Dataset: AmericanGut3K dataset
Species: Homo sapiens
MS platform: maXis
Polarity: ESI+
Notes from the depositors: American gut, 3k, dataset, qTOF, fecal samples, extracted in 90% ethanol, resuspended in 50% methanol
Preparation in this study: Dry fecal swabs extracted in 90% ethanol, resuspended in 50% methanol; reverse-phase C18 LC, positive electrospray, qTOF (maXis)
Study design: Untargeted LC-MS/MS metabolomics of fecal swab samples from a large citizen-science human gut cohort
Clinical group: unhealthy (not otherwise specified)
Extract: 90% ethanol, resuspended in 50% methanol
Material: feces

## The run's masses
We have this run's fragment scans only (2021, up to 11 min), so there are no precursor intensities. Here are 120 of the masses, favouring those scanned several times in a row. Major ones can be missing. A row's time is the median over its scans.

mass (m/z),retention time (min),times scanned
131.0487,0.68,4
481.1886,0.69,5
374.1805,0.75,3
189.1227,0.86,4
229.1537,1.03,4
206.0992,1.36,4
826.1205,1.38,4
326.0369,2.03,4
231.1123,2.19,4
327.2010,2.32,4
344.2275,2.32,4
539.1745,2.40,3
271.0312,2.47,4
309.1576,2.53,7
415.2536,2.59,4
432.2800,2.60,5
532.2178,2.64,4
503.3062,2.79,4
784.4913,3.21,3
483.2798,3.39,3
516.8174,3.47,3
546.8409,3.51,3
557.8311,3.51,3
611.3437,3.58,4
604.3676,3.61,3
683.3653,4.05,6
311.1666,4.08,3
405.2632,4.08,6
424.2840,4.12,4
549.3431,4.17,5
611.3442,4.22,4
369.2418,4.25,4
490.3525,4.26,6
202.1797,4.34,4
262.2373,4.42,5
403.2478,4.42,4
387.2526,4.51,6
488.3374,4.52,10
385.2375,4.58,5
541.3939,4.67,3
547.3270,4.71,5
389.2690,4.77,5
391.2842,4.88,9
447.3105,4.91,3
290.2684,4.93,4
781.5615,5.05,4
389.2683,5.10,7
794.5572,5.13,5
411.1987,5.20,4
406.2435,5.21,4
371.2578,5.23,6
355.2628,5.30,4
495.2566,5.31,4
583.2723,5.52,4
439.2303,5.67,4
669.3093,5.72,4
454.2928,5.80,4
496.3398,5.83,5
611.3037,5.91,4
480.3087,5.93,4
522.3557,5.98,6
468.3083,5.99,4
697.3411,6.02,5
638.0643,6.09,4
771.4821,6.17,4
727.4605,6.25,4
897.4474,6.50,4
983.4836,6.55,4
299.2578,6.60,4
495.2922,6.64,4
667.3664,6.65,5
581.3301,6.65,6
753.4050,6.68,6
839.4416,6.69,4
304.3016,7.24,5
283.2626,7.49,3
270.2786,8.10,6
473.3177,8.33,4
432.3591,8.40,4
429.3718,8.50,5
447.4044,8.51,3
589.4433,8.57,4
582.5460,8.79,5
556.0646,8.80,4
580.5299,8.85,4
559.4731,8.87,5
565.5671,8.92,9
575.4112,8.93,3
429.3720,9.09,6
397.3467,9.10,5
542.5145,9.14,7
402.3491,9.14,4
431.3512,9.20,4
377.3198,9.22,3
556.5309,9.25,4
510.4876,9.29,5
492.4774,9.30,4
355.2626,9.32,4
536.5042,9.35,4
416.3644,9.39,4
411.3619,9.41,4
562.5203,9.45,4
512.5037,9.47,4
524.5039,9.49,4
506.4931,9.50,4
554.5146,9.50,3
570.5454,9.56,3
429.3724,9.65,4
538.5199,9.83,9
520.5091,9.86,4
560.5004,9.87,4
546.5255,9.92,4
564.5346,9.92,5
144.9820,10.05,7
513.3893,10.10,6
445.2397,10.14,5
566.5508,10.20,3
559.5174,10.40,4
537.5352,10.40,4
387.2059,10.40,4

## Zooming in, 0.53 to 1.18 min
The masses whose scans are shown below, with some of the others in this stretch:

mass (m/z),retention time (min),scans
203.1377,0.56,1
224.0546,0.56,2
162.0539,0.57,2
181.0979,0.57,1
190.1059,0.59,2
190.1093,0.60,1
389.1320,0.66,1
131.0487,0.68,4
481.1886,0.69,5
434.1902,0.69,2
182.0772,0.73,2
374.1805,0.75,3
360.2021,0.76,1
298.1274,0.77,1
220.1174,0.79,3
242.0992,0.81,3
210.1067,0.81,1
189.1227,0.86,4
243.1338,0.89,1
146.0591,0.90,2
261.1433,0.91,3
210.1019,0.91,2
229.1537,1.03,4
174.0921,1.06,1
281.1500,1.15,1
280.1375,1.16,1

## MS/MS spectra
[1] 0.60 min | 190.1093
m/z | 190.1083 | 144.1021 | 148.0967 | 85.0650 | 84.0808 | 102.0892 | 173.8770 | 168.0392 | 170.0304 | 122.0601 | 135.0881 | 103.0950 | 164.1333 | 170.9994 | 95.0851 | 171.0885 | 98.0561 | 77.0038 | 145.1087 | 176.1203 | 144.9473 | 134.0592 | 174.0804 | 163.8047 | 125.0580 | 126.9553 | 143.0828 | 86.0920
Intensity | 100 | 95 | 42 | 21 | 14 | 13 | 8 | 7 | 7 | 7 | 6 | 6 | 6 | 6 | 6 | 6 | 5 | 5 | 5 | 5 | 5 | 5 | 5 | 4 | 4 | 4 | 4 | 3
The ion is C8H16NO4+.
Peak assignments:
- 84.0808: C5H10N+ (loss of C3H6O4)
- 85.0650: C5H9O+ (loss of C3H7NO3)
- 95.0851: C7H11+ (loss of CH5NO4)
- 122.0601: C7H8NO+
- 144.1021: C7H14NO2+ (loss of CH2O2)
- 148.0967: C6H14NO3+ (loss of C2H2O)
- 190.1083: C8H16NO4+ (precursor)

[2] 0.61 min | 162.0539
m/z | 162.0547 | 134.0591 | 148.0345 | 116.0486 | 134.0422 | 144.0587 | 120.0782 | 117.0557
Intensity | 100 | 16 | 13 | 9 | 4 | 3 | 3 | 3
Ion C9H8NO2+, likely [M+H]+ of C9H7NO2; structure open. This scan alone may not settle the call.
Peak assignments:
- 116.0486: C8H6N+ (loss of CH2O2)
- 134.0591: C8H8NO+ (loss of CO)
- 162.0547: C9H8NO2+ (precursor)

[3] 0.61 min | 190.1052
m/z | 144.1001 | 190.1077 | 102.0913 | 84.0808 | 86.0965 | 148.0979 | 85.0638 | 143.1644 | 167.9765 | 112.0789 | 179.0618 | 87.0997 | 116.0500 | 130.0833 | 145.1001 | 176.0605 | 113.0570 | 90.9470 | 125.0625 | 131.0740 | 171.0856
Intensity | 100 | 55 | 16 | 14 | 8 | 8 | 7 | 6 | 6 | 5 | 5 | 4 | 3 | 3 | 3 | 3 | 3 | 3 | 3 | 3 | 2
Mass differences fit CH2O2 to 144.1001.

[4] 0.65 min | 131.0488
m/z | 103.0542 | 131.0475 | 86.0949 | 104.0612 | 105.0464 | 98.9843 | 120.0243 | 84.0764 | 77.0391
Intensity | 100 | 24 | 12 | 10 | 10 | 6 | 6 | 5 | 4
Mass differences fit CO to 103.0542. Low-mass fragments fit 103.0542 C8H7+.

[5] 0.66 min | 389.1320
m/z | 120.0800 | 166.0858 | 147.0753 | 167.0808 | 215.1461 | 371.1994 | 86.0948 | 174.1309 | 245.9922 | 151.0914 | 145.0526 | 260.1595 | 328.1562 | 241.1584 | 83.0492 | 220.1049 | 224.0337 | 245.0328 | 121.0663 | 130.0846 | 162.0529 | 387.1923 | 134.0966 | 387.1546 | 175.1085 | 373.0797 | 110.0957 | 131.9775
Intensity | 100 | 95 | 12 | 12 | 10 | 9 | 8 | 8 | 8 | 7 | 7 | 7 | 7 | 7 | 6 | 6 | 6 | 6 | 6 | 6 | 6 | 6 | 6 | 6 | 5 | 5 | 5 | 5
Low-mass fragments fit 147.0753 C5H11N2O3+, 134.0966 C9H12N+, 120.0800 C8H10N+, 110.0957 C7H12N+, 83.0492 C5H7O+. Often a marker: 120.0800 (phenylalanine immonium); isomers are possible.

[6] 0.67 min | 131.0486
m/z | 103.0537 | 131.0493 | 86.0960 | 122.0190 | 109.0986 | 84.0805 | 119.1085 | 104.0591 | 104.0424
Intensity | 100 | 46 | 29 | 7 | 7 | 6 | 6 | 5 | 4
Mass differences fit CO to 103.0537. Low-mass fragments fit 103.0537 C8H7+, 84.0805 C5H10N+.

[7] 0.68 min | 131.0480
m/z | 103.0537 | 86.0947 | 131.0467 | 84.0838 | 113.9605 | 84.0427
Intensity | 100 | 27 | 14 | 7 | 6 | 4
Mass differences fit CO to 103.0537. Low-mass fragments fit 103.0537 C8H7+.

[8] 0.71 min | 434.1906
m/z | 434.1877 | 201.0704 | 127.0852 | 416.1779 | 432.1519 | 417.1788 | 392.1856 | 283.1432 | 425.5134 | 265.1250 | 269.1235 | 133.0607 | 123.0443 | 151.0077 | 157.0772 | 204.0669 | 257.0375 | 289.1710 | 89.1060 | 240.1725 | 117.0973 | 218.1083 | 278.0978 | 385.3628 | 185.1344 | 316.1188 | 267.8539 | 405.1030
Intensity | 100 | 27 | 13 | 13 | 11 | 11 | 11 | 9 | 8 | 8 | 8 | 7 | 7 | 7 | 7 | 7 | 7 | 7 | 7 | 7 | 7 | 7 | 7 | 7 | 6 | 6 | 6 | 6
Best ion formula, uncertain: C25H28N3O2S+. This scan alone may not settle the call.

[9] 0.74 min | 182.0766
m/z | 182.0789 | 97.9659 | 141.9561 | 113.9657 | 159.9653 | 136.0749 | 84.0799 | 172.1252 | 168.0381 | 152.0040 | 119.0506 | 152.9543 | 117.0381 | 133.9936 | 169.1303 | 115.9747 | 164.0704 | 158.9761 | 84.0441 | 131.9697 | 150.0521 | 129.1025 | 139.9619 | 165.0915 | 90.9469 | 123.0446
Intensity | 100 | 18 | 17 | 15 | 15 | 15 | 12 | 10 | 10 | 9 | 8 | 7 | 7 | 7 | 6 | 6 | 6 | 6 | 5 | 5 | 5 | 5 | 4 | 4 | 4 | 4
Low-mass fragments fit 84.0799 C5H10N+, 84.0441 C4H6NO+. Often a marker: 84.0799 (lysine or pipecolate immonium), 84.0441 (glutamate or glutamine fragment); isomers are possible.

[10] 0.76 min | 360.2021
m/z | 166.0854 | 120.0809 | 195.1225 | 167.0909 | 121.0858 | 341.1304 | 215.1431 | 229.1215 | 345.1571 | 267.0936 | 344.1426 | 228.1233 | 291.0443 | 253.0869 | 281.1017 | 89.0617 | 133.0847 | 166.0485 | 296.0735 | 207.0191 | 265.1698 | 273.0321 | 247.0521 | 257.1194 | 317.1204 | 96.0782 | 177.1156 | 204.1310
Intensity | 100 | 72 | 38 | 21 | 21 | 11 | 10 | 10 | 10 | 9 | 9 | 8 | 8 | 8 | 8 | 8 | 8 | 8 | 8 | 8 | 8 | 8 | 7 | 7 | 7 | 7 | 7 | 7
Formula candidates: C17H30NO7+ 0.54. Under C17H30NO7+: fragment formulas: 229.1215 C15H17O2+, 228.1233 C11H18NO4+, 215.1431 C15H19O+, 195.1225 C8H19O5+, 166.0854 C9H12NO2+, 166.0485 C8H8NO3+, 133.0847 C6H13O3+.

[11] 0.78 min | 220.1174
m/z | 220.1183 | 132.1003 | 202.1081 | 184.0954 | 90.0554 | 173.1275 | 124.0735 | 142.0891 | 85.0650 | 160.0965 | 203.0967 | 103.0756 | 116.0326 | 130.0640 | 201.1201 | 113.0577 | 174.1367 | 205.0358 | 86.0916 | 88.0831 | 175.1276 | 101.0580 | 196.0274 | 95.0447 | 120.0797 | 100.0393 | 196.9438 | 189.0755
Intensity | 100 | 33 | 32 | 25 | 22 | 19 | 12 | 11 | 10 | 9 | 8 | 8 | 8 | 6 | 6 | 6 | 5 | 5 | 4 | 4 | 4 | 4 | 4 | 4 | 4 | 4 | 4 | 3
The ion is C9H18NO5+.

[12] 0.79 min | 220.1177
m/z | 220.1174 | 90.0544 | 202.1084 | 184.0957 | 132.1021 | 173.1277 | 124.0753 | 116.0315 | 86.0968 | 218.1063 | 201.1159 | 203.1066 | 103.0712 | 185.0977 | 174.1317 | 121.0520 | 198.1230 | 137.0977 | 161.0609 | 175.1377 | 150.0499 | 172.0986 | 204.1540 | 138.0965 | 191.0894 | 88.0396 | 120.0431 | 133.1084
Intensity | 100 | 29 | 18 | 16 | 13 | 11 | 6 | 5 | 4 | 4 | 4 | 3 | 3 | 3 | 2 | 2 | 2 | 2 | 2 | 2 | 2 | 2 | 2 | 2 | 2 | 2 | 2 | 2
[M+H]+ of C9H17NO5; best candidate, uncertain: pantothenic acid, CC(C)(CO)C(O)C(=O)NCCC(=O)O.
Chance of each structure for C9H17NO5 [M+H]+:
- 58% pantothenic acid, CC(C)(CO)C(O)C(=O)NCCC(=O)O
- 4% 2-[(2,4-dihydroxy-3,3-dimethylbutanoyl)amino]propanoic acid, CC(NC(=O)C(O)C(C)(C)CO)C(=O)O
- 38% none of these
Peak assignments:
- 86.0968: C5H12N+ (loss of C4H6O5)
- 88.0396: C3H6NO2+ (loss of C6H12O3)
- 90.0544: C3H8NO2+ (loss of C6H10O3)
- 120.0431: C7H6NO+
- 124.0753: C7H10NO+
- 132.1021: C6H14NO2+ (loss of C3H4O3)
- 184.0957: C9H14NO3+ (loss of 2 H2O)
- 220.1174: C9H18NO5+ (precursor)

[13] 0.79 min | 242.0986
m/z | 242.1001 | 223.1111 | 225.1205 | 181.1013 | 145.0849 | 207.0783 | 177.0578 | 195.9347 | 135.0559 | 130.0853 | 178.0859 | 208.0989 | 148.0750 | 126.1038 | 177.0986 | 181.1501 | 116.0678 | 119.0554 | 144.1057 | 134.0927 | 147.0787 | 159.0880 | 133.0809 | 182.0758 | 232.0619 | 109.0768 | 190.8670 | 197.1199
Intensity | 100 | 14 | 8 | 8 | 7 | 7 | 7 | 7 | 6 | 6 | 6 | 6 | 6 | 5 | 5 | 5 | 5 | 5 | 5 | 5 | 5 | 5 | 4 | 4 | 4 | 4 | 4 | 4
Elutes with scan 12, and the two masses fit one molecule, C9H17NO5, as [M+H]+ there and [M+Na]+ here. The ion is then C9H17NNaO5+.

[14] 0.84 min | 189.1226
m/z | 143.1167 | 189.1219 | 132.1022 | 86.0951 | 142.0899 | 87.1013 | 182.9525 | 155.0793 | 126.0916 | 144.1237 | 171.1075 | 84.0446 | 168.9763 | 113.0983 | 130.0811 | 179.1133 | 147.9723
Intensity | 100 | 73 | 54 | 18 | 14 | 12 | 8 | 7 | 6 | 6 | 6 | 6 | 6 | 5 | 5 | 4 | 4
Likely Gly-Leu, CC(C)CC(NC(=O)CN)C(=O)O or a close isomer (C8H16N2O3, [M+H]+). Likely class: Carboxylic acids and derivatives. This scan alone may not settle the call.
Peak assignments:
- 84.0446: C4H6NO+ (loss of C4H11NO2)
- 126.0916: C7H12NO+ (loss of CH5NO2)
- 132.1022: C6H14NO2+ (loss of C2H3NO)
- 143.1167: C7H15N2O+ (loss of CH2O2)
- 189.1219: C8H17N2O3+ (precursor)

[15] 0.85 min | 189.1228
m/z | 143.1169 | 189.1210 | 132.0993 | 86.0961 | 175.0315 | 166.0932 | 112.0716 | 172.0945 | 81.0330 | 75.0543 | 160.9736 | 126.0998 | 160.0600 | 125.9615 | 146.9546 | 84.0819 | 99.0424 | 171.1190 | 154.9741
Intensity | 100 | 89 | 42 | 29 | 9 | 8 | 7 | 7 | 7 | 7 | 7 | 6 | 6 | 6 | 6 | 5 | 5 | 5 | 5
Mass differences fit CH2O2 to 143.1169. Low-mass fragments fit 86.0961 C5H12N+, 75.0543 C2H7N2O+. Often a marker: 86.0961 (leucine or isoleucine immonium); isomers are possible.

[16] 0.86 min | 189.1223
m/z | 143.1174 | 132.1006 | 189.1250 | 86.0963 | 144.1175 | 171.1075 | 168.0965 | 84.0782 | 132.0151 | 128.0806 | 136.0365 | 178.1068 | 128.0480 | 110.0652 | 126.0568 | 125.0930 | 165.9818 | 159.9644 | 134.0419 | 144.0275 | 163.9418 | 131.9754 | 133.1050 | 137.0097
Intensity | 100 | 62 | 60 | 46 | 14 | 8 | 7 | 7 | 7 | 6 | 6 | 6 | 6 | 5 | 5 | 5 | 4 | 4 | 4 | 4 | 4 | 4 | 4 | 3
Mass differences fit CH2O2 to 143.1174. Low-mass fragments fit 86.0963 C5H12N+. Often a marker: 86.0963 (leucine or isoleucine immonium); isomers are possible.

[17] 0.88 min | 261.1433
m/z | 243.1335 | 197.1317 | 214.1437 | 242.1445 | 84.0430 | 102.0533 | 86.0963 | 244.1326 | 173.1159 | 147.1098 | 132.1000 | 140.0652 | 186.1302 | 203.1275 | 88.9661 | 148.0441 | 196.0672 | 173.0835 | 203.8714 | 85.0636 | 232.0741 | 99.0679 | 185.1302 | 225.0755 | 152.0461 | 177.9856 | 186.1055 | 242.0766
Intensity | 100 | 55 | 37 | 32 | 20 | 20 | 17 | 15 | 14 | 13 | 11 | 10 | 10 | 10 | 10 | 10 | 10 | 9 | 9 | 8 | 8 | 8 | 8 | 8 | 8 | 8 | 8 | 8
The ion is C11H21N2O5+. This scan alone may not settle the call.

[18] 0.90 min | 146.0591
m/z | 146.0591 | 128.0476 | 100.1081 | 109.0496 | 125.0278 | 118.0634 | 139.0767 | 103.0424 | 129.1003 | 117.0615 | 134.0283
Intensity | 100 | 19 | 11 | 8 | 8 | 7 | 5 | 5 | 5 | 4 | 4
The ion is C9H8NO+. This scan alone may not settle the call.

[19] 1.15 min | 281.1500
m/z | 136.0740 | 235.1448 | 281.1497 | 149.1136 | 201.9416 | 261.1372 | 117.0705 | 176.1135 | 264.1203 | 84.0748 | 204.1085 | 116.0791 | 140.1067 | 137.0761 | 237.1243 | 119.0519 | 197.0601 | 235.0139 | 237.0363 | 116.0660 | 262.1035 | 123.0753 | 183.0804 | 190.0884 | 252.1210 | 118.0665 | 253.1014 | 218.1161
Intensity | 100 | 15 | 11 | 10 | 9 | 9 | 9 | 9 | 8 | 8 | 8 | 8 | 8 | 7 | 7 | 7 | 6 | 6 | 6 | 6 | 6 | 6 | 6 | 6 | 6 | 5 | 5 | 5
Ion C14H21N2O4+, likely [M+H]+ of C14H20N2O4; structure open.

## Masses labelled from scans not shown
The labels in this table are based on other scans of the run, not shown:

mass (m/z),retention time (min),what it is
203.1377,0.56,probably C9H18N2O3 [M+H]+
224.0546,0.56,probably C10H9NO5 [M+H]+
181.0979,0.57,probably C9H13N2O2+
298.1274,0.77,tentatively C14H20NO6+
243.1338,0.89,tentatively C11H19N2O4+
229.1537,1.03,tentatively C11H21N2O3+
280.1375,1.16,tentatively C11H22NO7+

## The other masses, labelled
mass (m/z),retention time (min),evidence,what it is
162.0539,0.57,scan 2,probably C9H7NO2 [M+H]+
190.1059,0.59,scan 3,unassigned
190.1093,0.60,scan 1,C8H16NO4+
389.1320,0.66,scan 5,unassigned
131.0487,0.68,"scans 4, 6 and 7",unassigned
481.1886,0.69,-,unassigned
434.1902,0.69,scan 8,tentatively C25H28N3O2S+
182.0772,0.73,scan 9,unassigned
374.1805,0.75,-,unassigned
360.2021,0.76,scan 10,unassigned
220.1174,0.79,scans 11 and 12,"tentatively pantothenic acid, C9H17NO5 [M+H]+"
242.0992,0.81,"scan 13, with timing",probably [M+Na]+ of the molecule that gives 220.1174 (tentatively pantothenic acid)
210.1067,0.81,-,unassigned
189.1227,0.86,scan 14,"likely Gly-Leu or an isomer, C8H16N2O3 [M+H]+"
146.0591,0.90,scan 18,probably C9H8NO+
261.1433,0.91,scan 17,probably C11H21N2O5+
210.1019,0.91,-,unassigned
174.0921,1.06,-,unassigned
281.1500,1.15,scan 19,probably C14H20N2O4 [M+H]+

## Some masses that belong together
- At 0.79 min, 2 masses probably come from one molecule, tentatively pantothenic acid (C9H17NO5): 220.1174 [M+H]+ and 242.0992 [M+Na]+.